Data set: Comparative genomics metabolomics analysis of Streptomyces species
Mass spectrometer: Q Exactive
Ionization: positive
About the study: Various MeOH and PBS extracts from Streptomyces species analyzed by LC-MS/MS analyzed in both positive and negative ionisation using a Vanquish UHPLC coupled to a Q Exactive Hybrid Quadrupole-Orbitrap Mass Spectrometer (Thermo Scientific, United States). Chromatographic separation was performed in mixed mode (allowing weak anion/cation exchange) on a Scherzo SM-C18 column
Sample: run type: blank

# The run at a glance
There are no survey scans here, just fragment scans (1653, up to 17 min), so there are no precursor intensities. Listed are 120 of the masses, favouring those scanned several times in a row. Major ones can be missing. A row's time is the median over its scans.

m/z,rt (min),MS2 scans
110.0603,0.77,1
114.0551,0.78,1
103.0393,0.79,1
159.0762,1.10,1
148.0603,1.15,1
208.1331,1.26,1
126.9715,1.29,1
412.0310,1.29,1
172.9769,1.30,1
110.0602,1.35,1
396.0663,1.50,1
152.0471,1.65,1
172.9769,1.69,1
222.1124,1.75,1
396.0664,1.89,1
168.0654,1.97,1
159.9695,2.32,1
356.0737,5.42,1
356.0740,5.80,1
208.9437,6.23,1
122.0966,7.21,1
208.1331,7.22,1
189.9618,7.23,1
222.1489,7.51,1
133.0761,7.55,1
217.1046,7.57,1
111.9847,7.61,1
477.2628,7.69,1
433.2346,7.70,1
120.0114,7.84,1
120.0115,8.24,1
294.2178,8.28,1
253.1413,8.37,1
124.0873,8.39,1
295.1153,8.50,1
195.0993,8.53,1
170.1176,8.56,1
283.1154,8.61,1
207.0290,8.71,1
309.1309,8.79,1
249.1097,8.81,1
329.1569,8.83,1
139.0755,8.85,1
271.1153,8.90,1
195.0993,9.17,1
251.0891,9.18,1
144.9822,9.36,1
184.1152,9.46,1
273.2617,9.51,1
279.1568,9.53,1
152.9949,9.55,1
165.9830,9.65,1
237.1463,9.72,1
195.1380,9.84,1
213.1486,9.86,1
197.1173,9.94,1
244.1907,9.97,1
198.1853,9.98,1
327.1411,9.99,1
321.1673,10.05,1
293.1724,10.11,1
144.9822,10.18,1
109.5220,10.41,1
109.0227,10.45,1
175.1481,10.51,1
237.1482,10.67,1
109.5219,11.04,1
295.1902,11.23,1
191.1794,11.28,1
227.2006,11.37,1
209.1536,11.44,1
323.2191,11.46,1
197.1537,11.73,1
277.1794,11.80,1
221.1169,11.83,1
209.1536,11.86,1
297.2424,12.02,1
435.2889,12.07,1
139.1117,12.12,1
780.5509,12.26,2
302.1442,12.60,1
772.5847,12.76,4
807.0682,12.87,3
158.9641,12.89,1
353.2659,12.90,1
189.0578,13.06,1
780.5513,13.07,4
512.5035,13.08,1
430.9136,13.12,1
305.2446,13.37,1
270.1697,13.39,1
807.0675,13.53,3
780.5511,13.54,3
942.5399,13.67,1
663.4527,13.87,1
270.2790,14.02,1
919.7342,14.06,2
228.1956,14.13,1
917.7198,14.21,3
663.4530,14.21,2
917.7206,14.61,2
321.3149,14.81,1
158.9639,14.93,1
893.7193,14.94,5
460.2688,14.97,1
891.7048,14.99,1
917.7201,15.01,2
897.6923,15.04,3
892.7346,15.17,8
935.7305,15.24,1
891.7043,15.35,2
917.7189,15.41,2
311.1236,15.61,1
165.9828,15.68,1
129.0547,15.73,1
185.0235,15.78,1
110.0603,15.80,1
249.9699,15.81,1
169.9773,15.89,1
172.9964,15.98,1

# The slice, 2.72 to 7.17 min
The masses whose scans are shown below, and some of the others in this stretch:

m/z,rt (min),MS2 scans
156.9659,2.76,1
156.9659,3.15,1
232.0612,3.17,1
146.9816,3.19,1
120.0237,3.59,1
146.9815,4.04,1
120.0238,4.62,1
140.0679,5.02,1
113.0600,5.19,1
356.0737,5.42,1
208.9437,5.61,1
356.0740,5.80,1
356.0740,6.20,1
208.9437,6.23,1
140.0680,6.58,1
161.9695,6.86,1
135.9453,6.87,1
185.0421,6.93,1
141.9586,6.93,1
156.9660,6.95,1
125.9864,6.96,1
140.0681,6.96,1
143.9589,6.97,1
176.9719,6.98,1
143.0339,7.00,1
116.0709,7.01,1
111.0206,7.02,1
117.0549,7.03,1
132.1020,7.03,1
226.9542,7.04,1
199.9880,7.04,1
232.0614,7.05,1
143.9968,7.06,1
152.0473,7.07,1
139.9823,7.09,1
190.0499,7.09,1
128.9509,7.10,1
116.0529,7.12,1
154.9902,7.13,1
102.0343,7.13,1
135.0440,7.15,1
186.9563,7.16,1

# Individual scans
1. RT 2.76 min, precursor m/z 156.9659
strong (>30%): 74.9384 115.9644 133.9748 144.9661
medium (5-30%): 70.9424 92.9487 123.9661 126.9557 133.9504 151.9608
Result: Likely inorganic or metal-containing ion.

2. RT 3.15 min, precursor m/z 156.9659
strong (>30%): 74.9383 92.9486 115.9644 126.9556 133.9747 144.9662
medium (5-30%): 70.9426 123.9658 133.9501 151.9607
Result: Likely inorganic or metal-containing ion.

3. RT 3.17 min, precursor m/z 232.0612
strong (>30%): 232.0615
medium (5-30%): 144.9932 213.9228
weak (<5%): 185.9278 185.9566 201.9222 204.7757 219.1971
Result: 3[N-Morpholino]propane sulfonic acid, O=S(=O)(O)CCCN1CCOCC1; C7H15NO4S, [M+Na]+. No standard was run.
Structure candidates for C7H15NO4S [M+Na]+, most likely first:
- 3[N-Morpholino]propane sulfonic acid, O=S(=O)(O)CCCN1CCOCC1: 0.94
- not listed: 0.06
Peak assignments:
- 144.9932 C3H6NaO3S+ (C4H9NO lost)
- 232.0615 C7H15NNaO4S+ (precursor)

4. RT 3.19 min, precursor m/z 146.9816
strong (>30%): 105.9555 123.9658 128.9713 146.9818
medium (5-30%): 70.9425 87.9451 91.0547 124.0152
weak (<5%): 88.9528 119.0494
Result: Likely inorganic or metal-containing ion.

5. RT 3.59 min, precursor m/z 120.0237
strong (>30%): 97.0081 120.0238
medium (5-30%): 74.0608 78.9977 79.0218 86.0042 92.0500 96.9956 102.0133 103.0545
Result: Formula: undetermined. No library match.

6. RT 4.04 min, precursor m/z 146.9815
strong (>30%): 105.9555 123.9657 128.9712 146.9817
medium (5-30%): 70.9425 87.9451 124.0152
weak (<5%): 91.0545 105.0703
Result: Likely inorganic or metal-containing ion.

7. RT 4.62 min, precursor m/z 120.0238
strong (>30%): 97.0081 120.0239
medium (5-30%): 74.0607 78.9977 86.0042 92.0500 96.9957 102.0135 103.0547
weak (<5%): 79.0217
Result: Formula: undetermined. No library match.

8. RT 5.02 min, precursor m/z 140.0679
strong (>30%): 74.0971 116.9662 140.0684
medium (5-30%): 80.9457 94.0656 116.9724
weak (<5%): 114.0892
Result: Formula: undetermined. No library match.

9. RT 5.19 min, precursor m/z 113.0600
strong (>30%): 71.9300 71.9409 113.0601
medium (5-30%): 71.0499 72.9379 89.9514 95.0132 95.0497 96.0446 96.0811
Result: Tentative composition C6H9O2+.

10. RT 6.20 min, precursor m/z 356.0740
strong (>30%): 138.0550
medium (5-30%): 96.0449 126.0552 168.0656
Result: Low-mass fragments fit 126.0552 C6H8NO2+, 96.0449 C5H6NO+. Formula: undetermined. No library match.

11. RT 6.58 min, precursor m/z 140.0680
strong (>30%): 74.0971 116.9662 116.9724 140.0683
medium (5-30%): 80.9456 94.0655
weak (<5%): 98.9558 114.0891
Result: Formula: undetermined. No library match.

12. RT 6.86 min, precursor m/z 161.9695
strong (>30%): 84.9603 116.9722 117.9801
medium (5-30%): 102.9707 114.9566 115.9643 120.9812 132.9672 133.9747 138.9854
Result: Likely inorganic or metal-containing ion.

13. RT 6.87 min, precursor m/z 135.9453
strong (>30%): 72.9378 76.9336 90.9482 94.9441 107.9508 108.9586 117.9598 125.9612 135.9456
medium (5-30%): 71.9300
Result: Likely inorganic or metal-containing ion.

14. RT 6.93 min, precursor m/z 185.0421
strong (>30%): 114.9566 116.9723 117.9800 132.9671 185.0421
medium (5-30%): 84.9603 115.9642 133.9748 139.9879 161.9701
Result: Likely inorganic or metal-containing ion.

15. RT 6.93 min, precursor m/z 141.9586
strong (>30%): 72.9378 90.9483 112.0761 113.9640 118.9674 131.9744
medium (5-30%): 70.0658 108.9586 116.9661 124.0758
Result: Likely inorganic or metal-containing ion.

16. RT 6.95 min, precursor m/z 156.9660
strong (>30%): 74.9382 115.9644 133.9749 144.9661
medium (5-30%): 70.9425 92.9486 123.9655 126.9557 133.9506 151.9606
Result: Likely inorganic or metal-containing ion.

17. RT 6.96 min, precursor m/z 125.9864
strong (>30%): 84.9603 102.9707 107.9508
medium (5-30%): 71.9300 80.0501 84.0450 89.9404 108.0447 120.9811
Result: Likely inorganic or metal-containing ion.

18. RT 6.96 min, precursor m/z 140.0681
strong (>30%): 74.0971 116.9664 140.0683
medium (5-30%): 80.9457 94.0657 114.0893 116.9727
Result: Formula: undetermined. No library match.

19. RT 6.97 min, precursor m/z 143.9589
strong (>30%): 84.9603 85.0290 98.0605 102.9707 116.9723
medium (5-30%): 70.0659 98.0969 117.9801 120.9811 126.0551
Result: Likely inorganic or metal-containing ion. A better scan would help confirm this.

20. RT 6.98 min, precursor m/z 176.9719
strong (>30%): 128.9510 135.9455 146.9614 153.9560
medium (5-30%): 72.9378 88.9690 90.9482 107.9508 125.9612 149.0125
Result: Likely inorganic or metal-containing ion.

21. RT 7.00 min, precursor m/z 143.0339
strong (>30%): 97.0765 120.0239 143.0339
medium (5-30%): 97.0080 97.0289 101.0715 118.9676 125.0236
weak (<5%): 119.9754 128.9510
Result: C6H7O4+; most likely C6H6O4 as [M+H]+. No structure assigned.

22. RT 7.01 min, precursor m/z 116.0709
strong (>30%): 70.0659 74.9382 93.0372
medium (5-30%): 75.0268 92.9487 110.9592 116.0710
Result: The ion is C5H10NO2+. Some main peaks are unassigned, so the spectrum may be mixed.

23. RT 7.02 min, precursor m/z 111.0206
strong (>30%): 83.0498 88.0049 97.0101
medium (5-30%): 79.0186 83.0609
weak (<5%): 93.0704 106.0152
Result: Formula: undetermined. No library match.

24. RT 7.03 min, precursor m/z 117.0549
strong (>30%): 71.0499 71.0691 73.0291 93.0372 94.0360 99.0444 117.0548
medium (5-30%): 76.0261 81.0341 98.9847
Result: C5H9O3+; most likely C5H8O3 as [M+H]+. No structure assigned.

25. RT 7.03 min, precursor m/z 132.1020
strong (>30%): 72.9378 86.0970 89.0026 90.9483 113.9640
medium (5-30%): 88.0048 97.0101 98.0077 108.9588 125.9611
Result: [M+H]+ of C6H13NO2; a weak lead is Leucine, CC(C)CC(N)C(=O)O or something close to it. Some main peaks are unassigned, so the spectrum may be mixed.

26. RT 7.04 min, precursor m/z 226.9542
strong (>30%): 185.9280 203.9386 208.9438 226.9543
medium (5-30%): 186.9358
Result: Likely salt cluster ion.

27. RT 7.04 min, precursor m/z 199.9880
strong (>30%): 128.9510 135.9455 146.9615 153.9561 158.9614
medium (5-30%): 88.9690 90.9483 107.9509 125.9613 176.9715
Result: Likely inorganic or metal-containing ion.

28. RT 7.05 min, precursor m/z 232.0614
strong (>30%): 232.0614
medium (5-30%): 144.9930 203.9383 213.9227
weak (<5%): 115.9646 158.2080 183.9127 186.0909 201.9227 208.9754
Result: The ion is C7H15NNaO4S+.

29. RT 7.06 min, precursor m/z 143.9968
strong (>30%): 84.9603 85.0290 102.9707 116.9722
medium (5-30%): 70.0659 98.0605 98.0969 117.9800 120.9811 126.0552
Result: Likely inorganic or metal-containing ion. A better scan would help confirm this.

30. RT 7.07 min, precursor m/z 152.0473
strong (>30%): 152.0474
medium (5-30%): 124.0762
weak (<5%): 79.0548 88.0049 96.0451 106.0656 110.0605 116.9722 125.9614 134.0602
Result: Low-mass fragments fit 96.0451 C5H6NO+, 79.0548 C6H7+. Formula: undetermined. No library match.

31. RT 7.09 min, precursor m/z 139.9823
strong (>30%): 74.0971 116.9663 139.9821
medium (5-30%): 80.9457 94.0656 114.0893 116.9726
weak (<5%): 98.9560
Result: Formula: undetermined. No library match.

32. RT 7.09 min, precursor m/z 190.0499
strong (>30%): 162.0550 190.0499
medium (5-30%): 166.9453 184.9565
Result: C10H8NO3+; most likely C10H7NO3 as [M+H]+. No structure assigned. A better scan would help confirm this.
Peak assignments:
- 162.0550 C9H8NO2+ (CO lost)
- 190.0499 C10H8NO3+ (precursor)

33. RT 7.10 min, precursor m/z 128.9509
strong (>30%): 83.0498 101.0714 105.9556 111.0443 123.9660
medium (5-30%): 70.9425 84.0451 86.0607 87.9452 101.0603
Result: Formula: undetermined. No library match.

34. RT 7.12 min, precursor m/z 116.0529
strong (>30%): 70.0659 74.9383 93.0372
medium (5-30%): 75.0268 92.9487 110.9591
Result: Tentative composition C5H10NS+. The call may need more than this one scan. Some main peaks are unassigned, so the spectrum may be mixed.

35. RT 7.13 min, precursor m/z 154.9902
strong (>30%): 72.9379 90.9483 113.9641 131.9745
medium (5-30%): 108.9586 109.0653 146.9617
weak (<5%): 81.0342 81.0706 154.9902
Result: Likely inorganic or metal-containing ion.

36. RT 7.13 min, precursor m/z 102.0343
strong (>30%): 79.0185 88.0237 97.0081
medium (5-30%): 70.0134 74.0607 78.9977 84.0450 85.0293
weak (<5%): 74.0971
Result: Formula: undetermined. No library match.

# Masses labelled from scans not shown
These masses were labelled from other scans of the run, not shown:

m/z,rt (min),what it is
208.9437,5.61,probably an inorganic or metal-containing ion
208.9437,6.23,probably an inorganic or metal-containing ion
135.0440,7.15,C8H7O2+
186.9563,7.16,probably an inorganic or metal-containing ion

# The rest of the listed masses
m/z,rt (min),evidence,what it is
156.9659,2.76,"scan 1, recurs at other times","probably an inorganic or metal-containing ion (perhaps background, or a peak's tail)"
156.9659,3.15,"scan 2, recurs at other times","probably an inorganic or metal-containing ion (perhaps background, or a peak's tail)"
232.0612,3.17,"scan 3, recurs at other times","3[N-Morpholino]propane sulfonic acid, C7H15NO4S [M+Na]+, usually a lab contaminant (perhaps background, or a peak's tail)"
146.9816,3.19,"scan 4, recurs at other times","probably an inorganic or metal-containing ion (perhaps background, or a peak's tail)"
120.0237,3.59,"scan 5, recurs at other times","unknown (perhaps background, or a peak's tail)"
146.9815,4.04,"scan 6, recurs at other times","probably an inorganic or metal-containing ion (perhaps background, or a peak's tail)"
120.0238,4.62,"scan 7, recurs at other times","unknown (perhaps background, or a peak's tail)"
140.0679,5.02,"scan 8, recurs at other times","unknown (perhaps background, or a peak's tail)"
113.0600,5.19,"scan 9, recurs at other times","tentatively C6H9O2+ (perhaps background, or a peak's tail)"
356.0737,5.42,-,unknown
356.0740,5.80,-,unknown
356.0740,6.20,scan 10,unknown
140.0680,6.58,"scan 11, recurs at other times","unknown (perhaps background, or a peak's tail)"
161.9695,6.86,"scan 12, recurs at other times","probably an inorganic or metal-containing ion (perhaps background, or a peak's tail)"
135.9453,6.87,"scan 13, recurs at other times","probably an inorganic or metal-containing ion (perhaps background, or a peak's tail)"
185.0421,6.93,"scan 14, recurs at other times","probably an inorganic or metal-containing ion (perhaps background, or a peak's tail)"
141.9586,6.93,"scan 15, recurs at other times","probably an inorganic or metal-containing ion (perhaps background, or a peak's tail)"
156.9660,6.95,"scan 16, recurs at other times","probably an inorganic or metal-containing ion (perhaps background, or a peak's tail)"
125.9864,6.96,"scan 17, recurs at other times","probably an inorganic or metal-containing ion (perhaps background, or a peak's tail)"
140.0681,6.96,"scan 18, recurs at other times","unknown (perhaps background, or a peak's tail)"
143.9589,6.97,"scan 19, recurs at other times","probably an inorganic or metal-containing ion (perhaps background, or a peak's tail)"
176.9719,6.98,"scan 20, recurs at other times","probably an inorganic or metal-containing ion (perhaps background, or a peak's tail)"
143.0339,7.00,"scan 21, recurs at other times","probably C6H6O4 [M+H]+ (perhaps background, or a peak's tail)"
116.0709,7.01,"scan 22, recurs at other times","probably C5H10NO2+ (the spectrum may be mixed) (perhaps background, or a peak's tail)"
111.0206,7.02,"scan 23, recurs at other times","unknown (perhaps background, or a peak's tail)"
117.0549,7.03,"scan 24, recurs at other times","probably C5H8O3 [M+H]+ (perhaps background, or a peak's tail)"
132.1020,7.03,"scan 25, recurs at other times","tentatively Leucine or an isomer, C6H13NO2 [M+H]+ (the spectrum may be mixed) (perhaps background, or a peak's tail)"
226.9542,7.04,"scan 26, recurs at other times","probably a salt cluster ion (perhaps background, or a peak's tail)"
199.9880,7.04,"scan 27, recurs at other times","probably an inorganic or metal-containing ion (perhaps background, or a peak's tail)"
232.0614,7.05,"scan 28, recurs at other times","probably C7H15NNaO4S+ (perhaps background, or a peak's tail)"
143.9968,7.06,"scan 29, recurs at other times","probably an inorganic or metal-containing ion (perhaps background, or a peak's tail)"
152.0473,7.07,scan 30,unknown
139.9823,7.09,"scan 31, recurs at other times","unknown (perhaps background, or a peak's tail)"
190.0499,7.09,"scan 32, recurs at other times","probably C10H7NO3 [M+H]+ (perhaps background, or a peak's tail)"
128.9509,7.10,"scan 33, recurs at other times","unknown (perhaps background, or a peak's tail)"
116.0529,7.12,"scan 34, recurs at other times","tentatively C5H10NS+ (the spectrum may be mixed) (perhaps background, or a peak's tail)"
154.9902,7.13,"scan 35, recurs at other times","probably an inorganic or metal-containing ion (perhaps background, or a peak's tail)"
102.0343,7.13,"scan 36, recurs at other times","unknown (perhaps background, or a peak's tail)"